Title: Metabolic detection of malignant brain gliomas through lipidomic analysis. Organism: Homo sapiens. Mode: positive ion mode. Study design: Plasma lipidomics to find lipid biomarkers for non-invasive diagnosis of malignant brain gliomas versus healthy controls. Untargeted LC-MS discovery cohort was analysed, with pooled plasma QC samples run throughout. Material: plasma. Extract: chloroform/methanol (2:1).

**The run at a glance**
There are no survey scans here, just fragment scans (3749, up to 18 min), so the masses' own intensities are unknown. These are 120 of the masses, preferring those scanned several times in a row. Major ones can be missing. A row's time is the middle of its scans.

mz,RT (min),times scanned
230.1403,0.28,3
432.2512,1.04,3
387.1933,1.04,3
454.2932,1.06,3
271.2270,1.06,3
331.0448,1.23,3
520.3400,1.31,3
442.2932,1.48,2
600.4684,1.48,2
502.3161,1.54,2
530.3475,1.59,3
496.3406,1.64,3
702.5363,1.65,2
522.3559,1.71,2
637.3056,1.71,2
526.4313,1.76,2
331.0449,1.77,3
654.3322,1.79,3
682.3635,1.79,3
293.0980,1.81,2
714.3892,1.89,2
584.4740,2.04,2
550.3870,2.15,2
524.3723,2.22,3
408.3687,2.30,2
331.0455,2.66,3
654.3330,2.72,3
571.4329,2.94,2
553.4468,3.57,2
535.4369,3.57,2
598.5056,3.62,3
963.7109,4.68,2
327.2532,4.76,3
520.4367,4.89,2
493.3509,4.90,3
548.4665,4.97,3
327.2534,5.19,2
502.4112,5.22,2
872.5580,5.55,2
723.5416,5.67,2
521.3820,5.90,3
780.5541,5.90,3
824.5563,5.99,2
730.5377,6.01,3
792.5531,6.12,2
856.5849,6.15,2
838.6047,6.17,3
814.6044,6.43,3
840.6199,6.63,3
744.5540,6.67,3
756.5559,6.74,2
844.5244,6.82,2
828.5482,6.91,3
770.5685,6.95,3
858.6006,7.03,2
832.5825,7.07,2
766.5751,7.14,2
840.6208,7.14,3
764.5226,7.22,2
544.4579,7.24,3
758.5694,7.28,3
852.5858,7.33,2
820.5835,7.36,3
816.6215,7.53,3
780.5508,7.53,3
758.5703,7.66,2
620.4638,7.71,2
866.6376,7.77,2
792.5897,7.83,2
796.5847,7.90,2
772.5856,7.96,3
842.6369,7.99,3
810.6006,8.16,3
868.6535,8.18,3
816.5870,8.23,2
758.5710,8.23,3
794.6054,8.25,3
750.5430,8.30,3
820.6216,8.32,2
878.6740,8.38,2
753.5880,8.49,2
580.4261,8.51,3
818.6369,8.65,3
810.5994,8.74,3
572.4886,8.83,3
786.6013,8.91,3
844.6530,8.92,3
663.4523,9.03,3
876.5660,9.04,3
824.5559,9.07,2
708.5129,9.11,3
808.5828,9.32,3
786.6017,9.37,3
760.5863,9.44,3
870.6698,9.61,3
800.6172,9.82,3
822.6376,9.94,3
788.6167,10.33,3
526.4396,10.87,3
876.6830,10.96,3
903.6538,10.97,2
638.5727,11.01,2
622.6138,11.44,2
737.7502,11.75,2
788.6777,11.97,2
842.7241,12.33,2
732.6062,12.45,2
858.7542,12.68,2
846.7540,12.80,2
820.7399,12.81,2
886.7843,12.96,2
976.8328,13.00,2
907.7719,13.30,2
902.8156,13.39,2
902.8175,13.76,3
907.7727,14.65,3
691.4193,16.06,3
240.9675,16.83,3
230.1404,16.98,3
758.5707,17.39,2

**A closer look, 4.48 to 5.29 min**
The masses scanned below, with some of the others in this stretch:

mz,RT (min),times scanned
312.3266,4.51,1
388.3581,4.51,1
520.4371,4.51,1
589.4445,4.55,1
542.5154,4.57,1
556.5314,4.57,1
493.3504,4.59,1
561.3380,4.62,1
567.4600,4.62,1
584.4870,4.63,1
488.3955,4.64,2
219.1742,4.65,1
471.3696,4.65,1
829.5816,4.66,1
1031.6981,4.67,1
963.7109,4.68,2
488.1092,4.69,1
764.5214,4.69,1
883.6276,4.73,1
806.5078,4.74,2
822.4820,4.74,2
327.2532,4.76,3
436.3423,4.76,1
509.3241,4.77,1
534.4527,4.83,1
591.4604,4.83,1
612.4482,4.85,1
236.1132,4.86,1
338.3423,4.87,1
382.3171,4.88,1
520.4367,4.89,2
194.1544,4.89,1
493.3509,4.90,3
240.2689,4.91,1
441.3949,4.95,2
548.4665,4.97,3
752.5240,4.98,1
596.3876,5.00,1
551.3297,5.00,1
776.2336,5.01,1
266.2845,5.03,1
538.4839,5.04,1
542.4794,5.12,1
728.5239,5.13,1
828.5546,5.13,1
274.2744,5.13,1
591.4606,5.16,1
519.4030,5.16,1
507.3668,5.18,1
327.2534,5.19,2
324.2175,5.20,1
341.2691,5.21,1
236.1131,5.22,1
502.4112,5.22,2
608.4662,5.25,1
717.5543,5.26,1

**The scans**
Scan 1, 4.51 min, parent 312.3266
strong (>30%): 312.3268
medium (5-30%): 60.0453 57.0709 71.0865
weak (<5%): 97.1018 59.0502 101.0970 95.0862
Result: [M+H]+ of C20H41NO; a weak lead is N-octadecylacetamide, CCCCCCCCCCCCCCCCCCNC(C)=O or something close to it.
Peak assignments: 57.0709 C4H9+ | 59.0502 C3H7O+ | 60.0453 C2H6NO+ | 71.0865 C5H11+ | 95.0862 C7H11+ | 97.1018 C7H13+ | 101.0970 C6H13O+ | 312.3268 C20H42NO+ (precursor)

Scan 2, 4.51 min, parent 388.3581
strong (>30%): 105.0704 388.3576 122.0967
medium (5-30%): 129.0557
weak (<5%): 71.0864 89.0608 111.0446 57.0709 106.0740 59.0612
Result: [M+H]+ of C26H45NO; a weak lead is N-(2-phenylethyl)octadecanamide, CCCCCCCCCCCCCCCCCC(=O)NCCc1ccccc1 or something close to it. The candidate was generated in silico.
Peak assignments: 71.0864 C5H11+ | 105.0704 C8H9+ | 122.0967 C8H12N+ | 388.3576 C26H46NO+ (precursor)

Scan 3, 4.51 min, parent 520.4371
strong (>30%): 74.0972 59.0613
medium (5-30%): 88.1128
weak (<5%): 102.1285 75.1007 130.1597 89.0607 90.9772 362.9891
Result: Fragments with one fitting formula: 88.1128 C5H14N+, 74.0972 C4H12N+, 59.0613 C2H7N2+. No formula scored well. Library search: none.

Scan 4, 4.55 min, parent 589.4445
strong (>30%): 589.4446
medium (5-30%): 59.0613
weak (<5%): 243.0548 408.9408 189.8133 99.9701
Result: Ion formula C34H62NaO6+; adduct and structure open. Another ion of the same compound would help confirm this.

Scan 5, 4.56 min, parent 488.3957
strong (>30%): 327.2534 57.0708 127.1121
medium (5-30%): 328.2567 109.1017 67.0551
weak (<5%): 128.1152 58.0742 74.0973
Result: Tentative composition C27H54NO6+.
Peak assignments: 57.0708 C4H9+ | 67.0551 C5H7+ | 109.1017 C8H13+ | 127.1121 C8H15O+ | 327.2534 C19H35O4+ (loss of C8H19NO2)

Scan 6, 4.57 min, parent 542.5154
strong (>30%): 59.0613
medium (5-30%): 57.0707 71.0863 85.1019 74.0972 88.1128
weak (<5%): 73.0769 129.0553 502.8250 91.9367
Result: Fragments with one fitting formula: 88.1128 C5H14N+, 85.1019 C6H13+, 74.0972 C4H12N+, 71.0863 C5H11+, 59.0613 C2H7N2+, 57.0707 C4H9+. No formula scored well. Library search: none.

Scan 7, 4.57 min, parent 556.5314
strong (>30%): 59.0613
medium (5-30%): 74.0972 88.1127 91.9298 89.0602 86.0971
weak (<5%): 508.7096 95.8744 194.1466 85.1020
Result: Tentative composition C34H70NO4+. A better scan would help confirm this. Much of the strong signal is not assigned to this ion.

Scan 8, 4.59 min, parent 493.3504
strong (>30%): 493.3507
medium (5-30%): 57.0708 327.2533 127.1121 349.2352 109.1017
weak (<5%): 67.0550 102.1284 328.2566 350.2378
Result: Tentative composition C27H50NaO6+.
Peak assignments: 57.0708 C4H9+ | 67.0550 C5H7+ | 109.1017 C8H13+ | 127.1121 C8H15O+ | 349.2352 C19H34NaO4+ (loss of C8H16O2) | 493.3507 C27H50NaO6+ (precursor)

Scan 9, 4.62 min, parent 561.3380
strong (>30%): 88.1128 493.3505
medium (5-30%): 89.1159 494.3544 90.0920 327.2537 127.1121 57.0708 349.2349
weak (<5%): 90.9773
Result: Fragments with one fitting formula: 90.0920 C4H12NO+, 88.1128 C5H14N+, 57.0708 C4H9+. No formula scored well. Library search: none.

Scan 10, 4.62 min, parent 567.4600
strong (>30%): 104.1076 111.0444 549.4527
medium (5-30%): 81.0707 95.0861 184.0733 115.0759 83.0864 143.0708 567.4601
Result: Precursor loses H2O to 549.4527. Fragments with one fitting formula: 104.1076 C5H14NO+, 95.0861 C7H11+, 83.0864 C6H11+, 81.0707 C6H9+. Commonly read as 104.1076 (choline), though other structures fit. Formula candidates: C29H63N2O8+, score 0.09. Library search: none.

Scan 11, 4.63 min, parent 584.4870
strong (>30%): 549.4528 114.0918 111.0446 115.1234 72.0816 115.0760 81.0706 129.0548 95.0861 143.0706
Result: Tentative composition C34H66NO6+. A better scan would help confirm this.
Peak assignments: 81.0706 C6H9+ | 95.0861 C7H11+ | 111.0446 C6H7O2+ | 115.0760 C6H11O2+ | 129.0548 C6H9O3+ | 143.0706 C7H11O3+ | 549.4528 C34H61O5+ (loss of H2O + NH3)

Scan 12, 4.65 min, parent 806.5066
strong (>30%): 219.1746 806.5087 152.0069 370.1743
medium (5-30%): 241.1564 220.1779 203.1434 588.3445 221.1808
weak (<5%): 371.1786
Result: [M+Na]+ of C48H69N3O6; best candidate, uncertain: Irganox 3114, CC(C)(C)c1cc(Cn2c(=O)n(Cc3cc(C(C)(C)C)c(O)c(C(C)(C)C)c3)c(=O)n(Cc3cc(C(C)(C)C)c(O)c(C(C)(C)C)c3)c2=O)cc(C(C)(C)C)c1O. Likely class: Benzene and substituted derivatives.
Chance of each structure for C48H69N3O6 [M+Na]+: Irganox 3114, CC(C)(C)c1cc(Cn2c(=O)n(Cc3cc(C(C)(C)C)c(O)c(C(C)(C)C)c3)c(=O)n(Cc3cc(C(C)(C)C)c(O)c(C(C)(C)C)c3)c2=O)cc(C(C)(C)C)c1O: 69% | not listed: 31%
Peak assignments: 152.0069 C3H3N3NaO3+ | 203.1434 C14H19O+ | 219.1746 C15H23O+ | 370.1743 C18H25N3NaO4+ | 806.5087 C48H69N3NaO6+ (precursor)

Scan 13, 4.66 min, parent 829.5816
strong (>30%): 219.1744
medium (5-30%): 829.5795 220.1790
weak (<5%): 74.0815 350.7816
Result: Tentative composition C45H83NO10P+. What was isolated is the M+1 isotope of that ion.

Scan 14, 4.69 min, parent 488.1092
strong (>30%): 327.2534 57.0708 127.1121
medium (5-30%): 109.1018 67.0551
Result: Fragments with one fitting formula: 109.1018 C8H13+, 67.0551 C5H7+, 57.0708 C4H9+. No formula scored well. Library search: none.

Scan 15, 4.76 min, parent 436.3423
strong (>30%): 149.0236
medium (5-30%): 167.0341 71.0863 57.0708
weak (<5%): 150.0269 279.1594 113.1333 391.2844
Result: Ion C26H46NO4+, likely [M+NH4]+ of C26H42O4; structure open.
Chance of each structure for C26H42O4 [M+NH4]+: Dinonyl phthalate, CCCCCCCCCOC(=O)c1ccccc1C(=O)OCCCCCCCCC: 11% | Octyl decyl phthalate, CCCCCCCCCCOC(=O)c1ccccc1C(=O)OCCCCCCCC: 5% | 1-O-heptyl 2-O-undecyl benzene-1,2-dicarboxylate, CCCCCCCCCCCOC(=O)c1ccccc1C(=O)OCCCCCCC: 4% | bis(2-ethylheptyl) benzene-1,2-dicarboxylate, CCCCCC(CC)COC(=O)c1ccccc1C(=O)OCC(CC)CCCCC: 3% | not listed: 77%
Peak assignments: 57.0708 C4H9+ | 71.0863 C5H11+ | 149.0236 C8H5O3+ | 167.0341 C8H7O4+ | 279.1594 C16H23O4+ (loss of C10H23N)

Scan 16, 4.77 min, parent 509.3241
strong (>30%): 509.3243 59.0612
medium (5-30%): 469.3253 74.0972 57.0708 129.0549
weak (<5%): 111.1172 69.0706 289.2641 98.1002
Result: Ion formula C27H50KO6+; adduct and structure open. Another ion of the same compound would help confirm this.

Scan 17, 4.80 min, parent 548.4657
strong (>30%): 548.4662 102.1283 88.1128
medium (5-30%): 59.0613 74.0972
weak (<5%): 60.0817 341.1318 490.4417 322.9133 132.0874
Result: Ion C32H63NNaO4+, likely [M+Na]+ of C32H63NO4; structure open. Another ion of the same compound would help confirm this.
Peak assignments: 60.0817 C3H10N+ | 74.0972 C4H12N+ | 88.1128 C5H14N+ | 102.1283 C6H16N+ | 548.4662 C32H63NNaO4+ (precursor)

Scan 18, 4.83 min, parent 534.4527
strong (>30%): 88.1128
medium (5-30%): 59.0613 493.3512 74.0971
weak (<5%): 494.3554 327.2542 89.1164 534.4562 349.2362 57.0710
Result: Tentative composition C33H60NO4+. Another ion of the same compound would help confirm this.
Peak assignments: 74.0971 C4H12N+ | 88.1128 C5H14N+ | 534.4562 C33H60NO4+ (precursor)

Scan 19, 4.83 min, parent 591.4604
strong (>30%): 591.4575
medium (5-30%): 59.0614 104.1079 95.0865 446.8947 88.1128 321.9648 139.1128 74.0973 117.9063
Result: Fragments with one fitting formula: 139.1128 C9H15O+, 104.1079 C5H14NO+, 95.0865 C7H11+, 88.1128 C5H14N+, 74.0973 C4H12N+, 59.0614 C2H7N2+. Commonly read as 104.1079 (choline), though other structures fit. No formula scored well. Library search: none.

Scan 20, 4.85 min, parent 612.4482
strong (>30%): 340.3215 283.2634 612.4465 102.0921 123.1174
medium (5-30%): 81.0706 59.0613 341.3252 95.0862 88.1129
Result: Fragments with one fitting formula: 123.1174 C9H15+, 102.0921 C5H12NO+, 95.0862 C7H11+, 88.1129 C5H14N+, 81.0706 C6H9+, 59.0613 C2H7N2+. No formula scored well. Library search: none.

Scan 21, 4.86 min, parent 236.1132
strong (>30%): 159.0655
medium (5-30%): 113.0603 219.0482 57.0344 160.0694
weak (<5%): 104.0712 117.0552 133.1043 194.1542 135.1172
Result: Likely triacetin, CC(=O)OCC(COC(C)=O)OC(C)=O or a close isomer (C9H14O6, [M+NH4]+).
Chance of each structure for C9H14O6 [M+NH4]+: triacetin, CC(=O)OCC(COC(C)=O)OC(C)=O: 42% | 1,1-diacetyloxypropan-2-yl acetate, CC(=O)OC(C)C(OC(C)=O)OC(C)=O: 4% | not listed: 54%
Peak assignments: 57.0344 C3H5O+ (loss of C6H13NO5) | 113.0603 C6H9O2+ (loss of C3H9NO4) | 117.0552 C5H9O3+ (loss of C4H9NO3) | 159.0655 C7H11O4+ (loss of C2H7NO2)

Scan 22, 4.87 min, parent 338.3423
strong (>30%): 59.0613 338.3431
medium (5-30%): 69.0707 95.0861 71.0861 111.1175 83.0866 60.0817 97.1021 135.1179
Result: Ion formula C22H44NO+; adduct and structure open. A better scan would help confirm this. Much of the strong signal is not assigned to this ion.

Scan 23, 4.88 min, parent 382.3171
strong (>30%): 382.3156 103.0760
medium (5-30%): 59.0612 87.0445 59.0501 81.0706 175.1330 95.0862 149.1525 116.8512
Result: Fragments with one fitting formula: 103.0760 C5H11O2+, 95.0862 C7H11+, 87.0445 C4H7O2+, 81.0706 C6H9+, 59.0612 C2H7N2+, 59.0501 C3H7O+. Formula candidates: C20H40N5O2+, score 0.24. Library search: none.

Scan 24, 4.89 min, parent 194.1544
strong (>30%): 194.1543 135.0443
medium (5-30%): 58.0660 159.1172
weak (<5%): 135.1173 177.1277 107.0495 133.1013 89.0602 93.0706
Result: Ion C12H20NO+, likely [M+H]+ of C12H19NO; structure open.

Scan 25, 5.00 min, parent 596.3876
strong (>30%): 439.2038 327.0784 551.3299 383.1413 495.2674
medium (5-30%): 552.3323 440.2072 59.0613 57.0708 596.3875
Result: Precursor loses C2H7N to 551.3299. Fragments with one fitting formula: 59.0613 C2H7N2+, 57.0708 C4H9+. No formula scored well. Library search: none.

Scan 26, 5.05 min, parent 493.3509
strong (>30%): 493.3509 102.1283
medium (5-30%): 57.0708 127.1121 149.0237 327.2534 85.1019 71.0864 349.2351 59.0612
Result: Ion formula C27H50NaO6+; adduct and structure open.
Peak assignments: 57.0708 C4H9+ | 71.0864 C5H11+ | 85.1019 C6H13+ | 127.1121 C8H15O+ | 149.0237 C8H5O3+ | 349.2351 C19H34NaO4+ (loss of C8H16O2) | 493.3509 C27H50NaO6+ (precursor)

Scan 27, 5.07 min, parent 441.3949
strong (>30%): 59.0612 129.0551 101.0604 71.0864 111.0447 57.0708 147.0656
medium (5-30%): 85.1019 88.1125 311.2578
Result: Ion C27H53O4+, likely [M+H]+ of C27H52O4; structure open. Likely class: Fatty Acyls.
Chance of each structure for C27H52O4 [M+H]+: CCCCCCCCCCCCCOC(=O)CCCCC(=O)OCCCCCCCC (in silico): 14% | not listed: 86%
Peak assignments: 57.0708 C4H9+ | 71.0864 C5H11+ | 85.1019 C6H13+ | 101.0604 C5H9O2+ | 111.0447 C6H7O2+ | 129.0551 C6H9O3+ | 147.0656 C6H11O4+

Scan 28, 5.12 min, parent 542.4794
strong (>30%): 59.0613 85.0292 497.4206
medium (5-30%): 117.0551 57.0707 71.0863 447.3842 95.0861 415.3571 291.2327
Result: Fragments with one fitting formula: 117.0551 C5H9O3+, 95.0861 C7H11+, 85.0292 C4H5O2+, 71.0863 C5H11+, 59.0613 C2H7N2+, 57.0707 C4H9+. No formula scored well. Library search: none.

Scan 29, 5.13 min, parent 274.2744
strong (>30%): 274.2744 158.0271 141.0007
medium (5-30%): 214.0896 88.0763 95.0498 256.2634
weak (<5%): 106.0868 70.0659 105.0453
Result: Ion formula C16H36NO2+; adduct and structure open.

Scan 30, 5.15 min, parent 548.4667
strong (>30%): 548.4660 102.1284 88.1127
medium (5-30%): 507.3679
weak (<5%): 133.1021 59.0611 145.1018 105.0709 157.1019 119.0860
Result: Tentative composition C32H63NNaO4+. Another ion of the same compound would help confirm this.
Peak assignments: 88.1127 C5H14N+ | 102.1284 C6H16N+ | 105.0709 C8H9+ | 119.0860 C9H11+ | 133.1021 C10H13+ | 145.1018 C11H13+ | 157.1019 C12H13+ | 548.4660 C32H63NNaO4+ (precursor)

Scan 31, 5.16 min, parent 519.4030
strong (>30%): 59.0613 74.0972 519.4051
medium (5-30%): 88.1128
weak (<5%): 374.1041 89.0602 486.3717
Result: Fragments with one fitting formula: 88.1128 C5H14N+, 74.0972 C4H12N+, 59.0613 C2H7N2+. No formula scored well. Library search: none.

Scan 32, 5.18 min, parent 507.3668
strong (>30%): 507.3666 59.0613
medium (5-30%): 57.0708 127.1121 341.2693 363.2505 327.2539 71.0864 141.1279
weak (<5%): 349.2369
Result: Ion formula C28H52NaO6+; adduct and structure open.
Peak assignments: 57.0708 C4H9+ | 71.0864 C5H11+ | 127.1121 C8H15O+ | 141.1279 C9H17O+ | 349.2369 C19H34NaO4+ (loss of C9H18O2) | 363.2505 C20H36NaO4+ (loss of C8H16O2) | 507.3666 C28H52NaO6+ (precursor)

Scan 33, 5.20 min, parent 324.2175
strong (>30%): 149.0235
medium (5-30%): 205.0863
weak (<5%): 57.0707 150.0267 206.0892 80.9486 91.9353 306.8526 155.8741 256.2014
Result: [M+NH4]+ of C18H26O4; a weak lead is 2-O-(3-methylbutyl) 1-O-pentyl benzene-1,2-dicarboxylate, CCCCCOC(=O)c1ccccc1C(=O)OCCC(C)C or something close to it.
Peak assignments: 149.0235 C8H5O3+

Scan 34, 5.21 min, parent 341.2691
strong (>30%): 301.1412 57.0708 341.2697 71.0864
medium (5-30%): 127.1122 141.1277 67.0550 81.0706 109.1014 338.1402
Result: Ion formula C20H37O4+; adduct and structure open. Possibly formed in the source.
Peak assignments: 57.0708 C4H9+ | 67.0550 C5H7+ | 71.0864 C5H11+ | 81.0706 C6H9+ | 109.1014 C8H13+ | 127.1122 C8H15O+ | 141.1277 C9H17O+ | 341.2697 C20H37O4+ (precursor)

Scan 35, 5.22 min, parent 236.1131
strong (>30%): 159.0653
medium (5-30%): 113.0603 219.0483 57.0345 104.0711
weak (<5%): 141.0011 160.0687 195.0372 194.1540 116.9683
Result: Likely triacetin, CC(=O)OCC(COC(C)=O)OC(C)=O or a close isomer (C9H14O6, [M+NH4]+).
Chance of each structure for C9H14O6 [M+NH4]+: triacetin, CC(=O)OCC(COC(C)=O)OC(C)=O: 42% | 1,1-diacetyloxypropan-2-yl acetate, CC(=O)OC(C)C(OC(C)=O)OC(C)=O: 4% | not listed: 54%
Peak assignments: 57.0345 C3H5O+ (loss of C6H13NO5) | 113.0603 C6H9O2+ (loss of C3H9NO4) | 159.0653 C7H11O4+ (loss of C2H7NO2)

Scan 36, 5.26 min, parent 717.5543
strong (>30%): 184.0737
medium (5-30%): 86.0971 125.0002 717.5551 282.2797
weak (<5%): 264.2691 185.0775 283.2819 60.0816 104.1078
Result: Tentative composition C39H78N2O7P+.
Peak assignments: 86.0971 C5H12N+ | 125.0002 C2H6O4P+ | 184.0737 C5H15NO4P+ | 264.2691 C18H34N+ | 282.2797 C18H36NO+ | 717.5551 C39H78N2O7P+ (precursor)

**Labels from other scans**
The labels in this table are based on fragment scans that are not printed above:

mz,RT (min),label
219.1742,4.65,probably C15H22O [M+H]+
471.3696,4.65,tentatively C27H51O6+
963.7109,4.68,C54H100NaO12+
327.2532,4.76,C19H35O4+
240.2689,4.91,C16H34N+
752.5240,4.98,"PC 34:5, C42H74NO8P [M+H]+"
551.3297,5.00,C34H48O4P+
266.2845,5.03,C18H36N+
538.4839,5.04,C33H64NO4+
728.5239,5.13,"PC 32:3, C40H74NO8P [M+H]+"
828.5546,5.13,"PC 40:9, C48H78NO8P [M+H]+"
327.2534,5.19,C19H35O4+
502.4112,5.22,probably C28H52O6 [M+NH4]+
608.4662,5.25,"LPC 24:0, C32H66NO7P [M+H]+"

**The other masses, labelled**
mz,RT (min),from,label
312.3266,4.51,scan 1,"tentatively N-octadecylacetamide or an isomer, C20H41NO [M+H]+"
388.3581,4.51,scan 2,"tentatively N-(2-phenylethyl)octadecanamide or an isomer, C26H45NO [M+H]+"
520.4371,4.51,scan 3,not assigned
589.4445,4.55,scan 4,probably C34H62NaO6+
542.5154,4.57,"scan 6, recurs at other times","not assigned (perhaps background, or a peak's tail)"
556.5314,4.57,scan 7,tentatively C34H70NO4+ (the spectrum may be mixed)
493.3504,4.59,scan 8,tentatively C27H50NaO6+
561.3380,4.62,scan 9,not assigned
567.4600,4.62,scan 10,not assigned
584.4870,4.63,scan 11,tentatively C34H66NO6+
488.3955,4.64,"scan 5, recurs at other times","tentatively C27H54NO6+ (perhaps background, or a peak's tail)"
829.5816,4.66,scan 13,perhaps an isotope peak of C45H83NO10P+
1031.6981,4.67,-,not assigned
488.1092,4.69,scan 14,not assigned
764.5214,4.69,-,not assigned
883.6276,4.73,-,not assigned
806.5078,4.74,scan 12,"tentatively Irganox 3114, C48H69N3O6 [M+Na]+, usually a lab contaminant"
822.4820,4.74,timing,"probably [M+K]+ of the molecule that gives 806.5078 (tentatively Irganox 3114), usually a lab contaminant"
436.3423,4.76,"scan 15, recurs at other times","probably C26H42O4 [M+NH4]+ (perhaps background, or a peak's tail)"
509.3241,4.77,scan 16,probably C27H50KO6+
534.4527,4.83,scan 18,tentatively C33H60NO4+
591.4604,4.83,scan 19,not assigned
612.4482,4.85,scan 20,not assigned
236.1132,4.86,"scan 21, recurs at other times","likely triacetin or an isomer, C9H14O6 [M+NH4]+ (perhaps background, or a peak's tail)"
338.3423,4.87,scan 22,probably C22H44NO+ (the spectrum may be mixed)
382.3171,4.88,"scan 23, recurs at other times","not assigned (perhaps background, or a peak's tail)"
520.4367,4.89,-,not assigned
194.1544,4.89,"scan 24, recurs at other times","probably C12H19NO [M+H]+ (perhaps background, or a peak's tail)"
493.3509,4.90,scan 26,C27H50NaO6+
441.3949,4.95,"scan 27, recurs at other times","probably C27H52O4 [M+H]+ (perhaps background, or a peak's tail)"
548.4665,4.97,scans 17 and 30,probably C32H63NO4 [M+Na]+
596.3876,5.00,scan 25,not assigned
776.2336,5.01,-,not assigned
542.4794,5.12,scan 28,not assigned
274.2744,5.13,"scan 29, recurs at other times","probably C16H36NO2+ (perhaps background, or a peak's tail)"
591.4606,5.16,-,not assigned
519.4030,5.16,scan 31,not assigned
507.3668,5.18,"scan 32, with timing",probably [M+Na]+ of the molecule that gives 502.4112 (C28H52O6)
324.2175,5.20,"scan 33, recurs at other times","tentatively 2-O-(3-methylbutyl) 1-O-pentyl benzene-1,2-dicarboxylate or an isomer, C18H26O4 [M+NH4]+, usually a lab contaminant (perhaps background, or a peak's tail)"
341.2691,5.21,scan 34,C20H37O4+
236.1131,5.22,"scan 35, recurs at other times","likely triacetin or an isomer, C9H14O6 [M+NH4]+ (perhaps background, or a peak's tail)"
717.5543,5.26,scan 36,tentatively C39H78N2O7P+

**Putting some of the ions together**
- At 4.74 min, 2 masses probably come from one molecule, tentatively Irganox 3114 (C48H69N3O6), usually a lab contaminant: 806.5078 [M+Na]+ and 822.4820 [M+K]+.
- At 5.22 min, 2 masses probably come from one molecule, C28H52O6: 502.4112 [M+NH4]+ and 507.3668 [M+Na]+.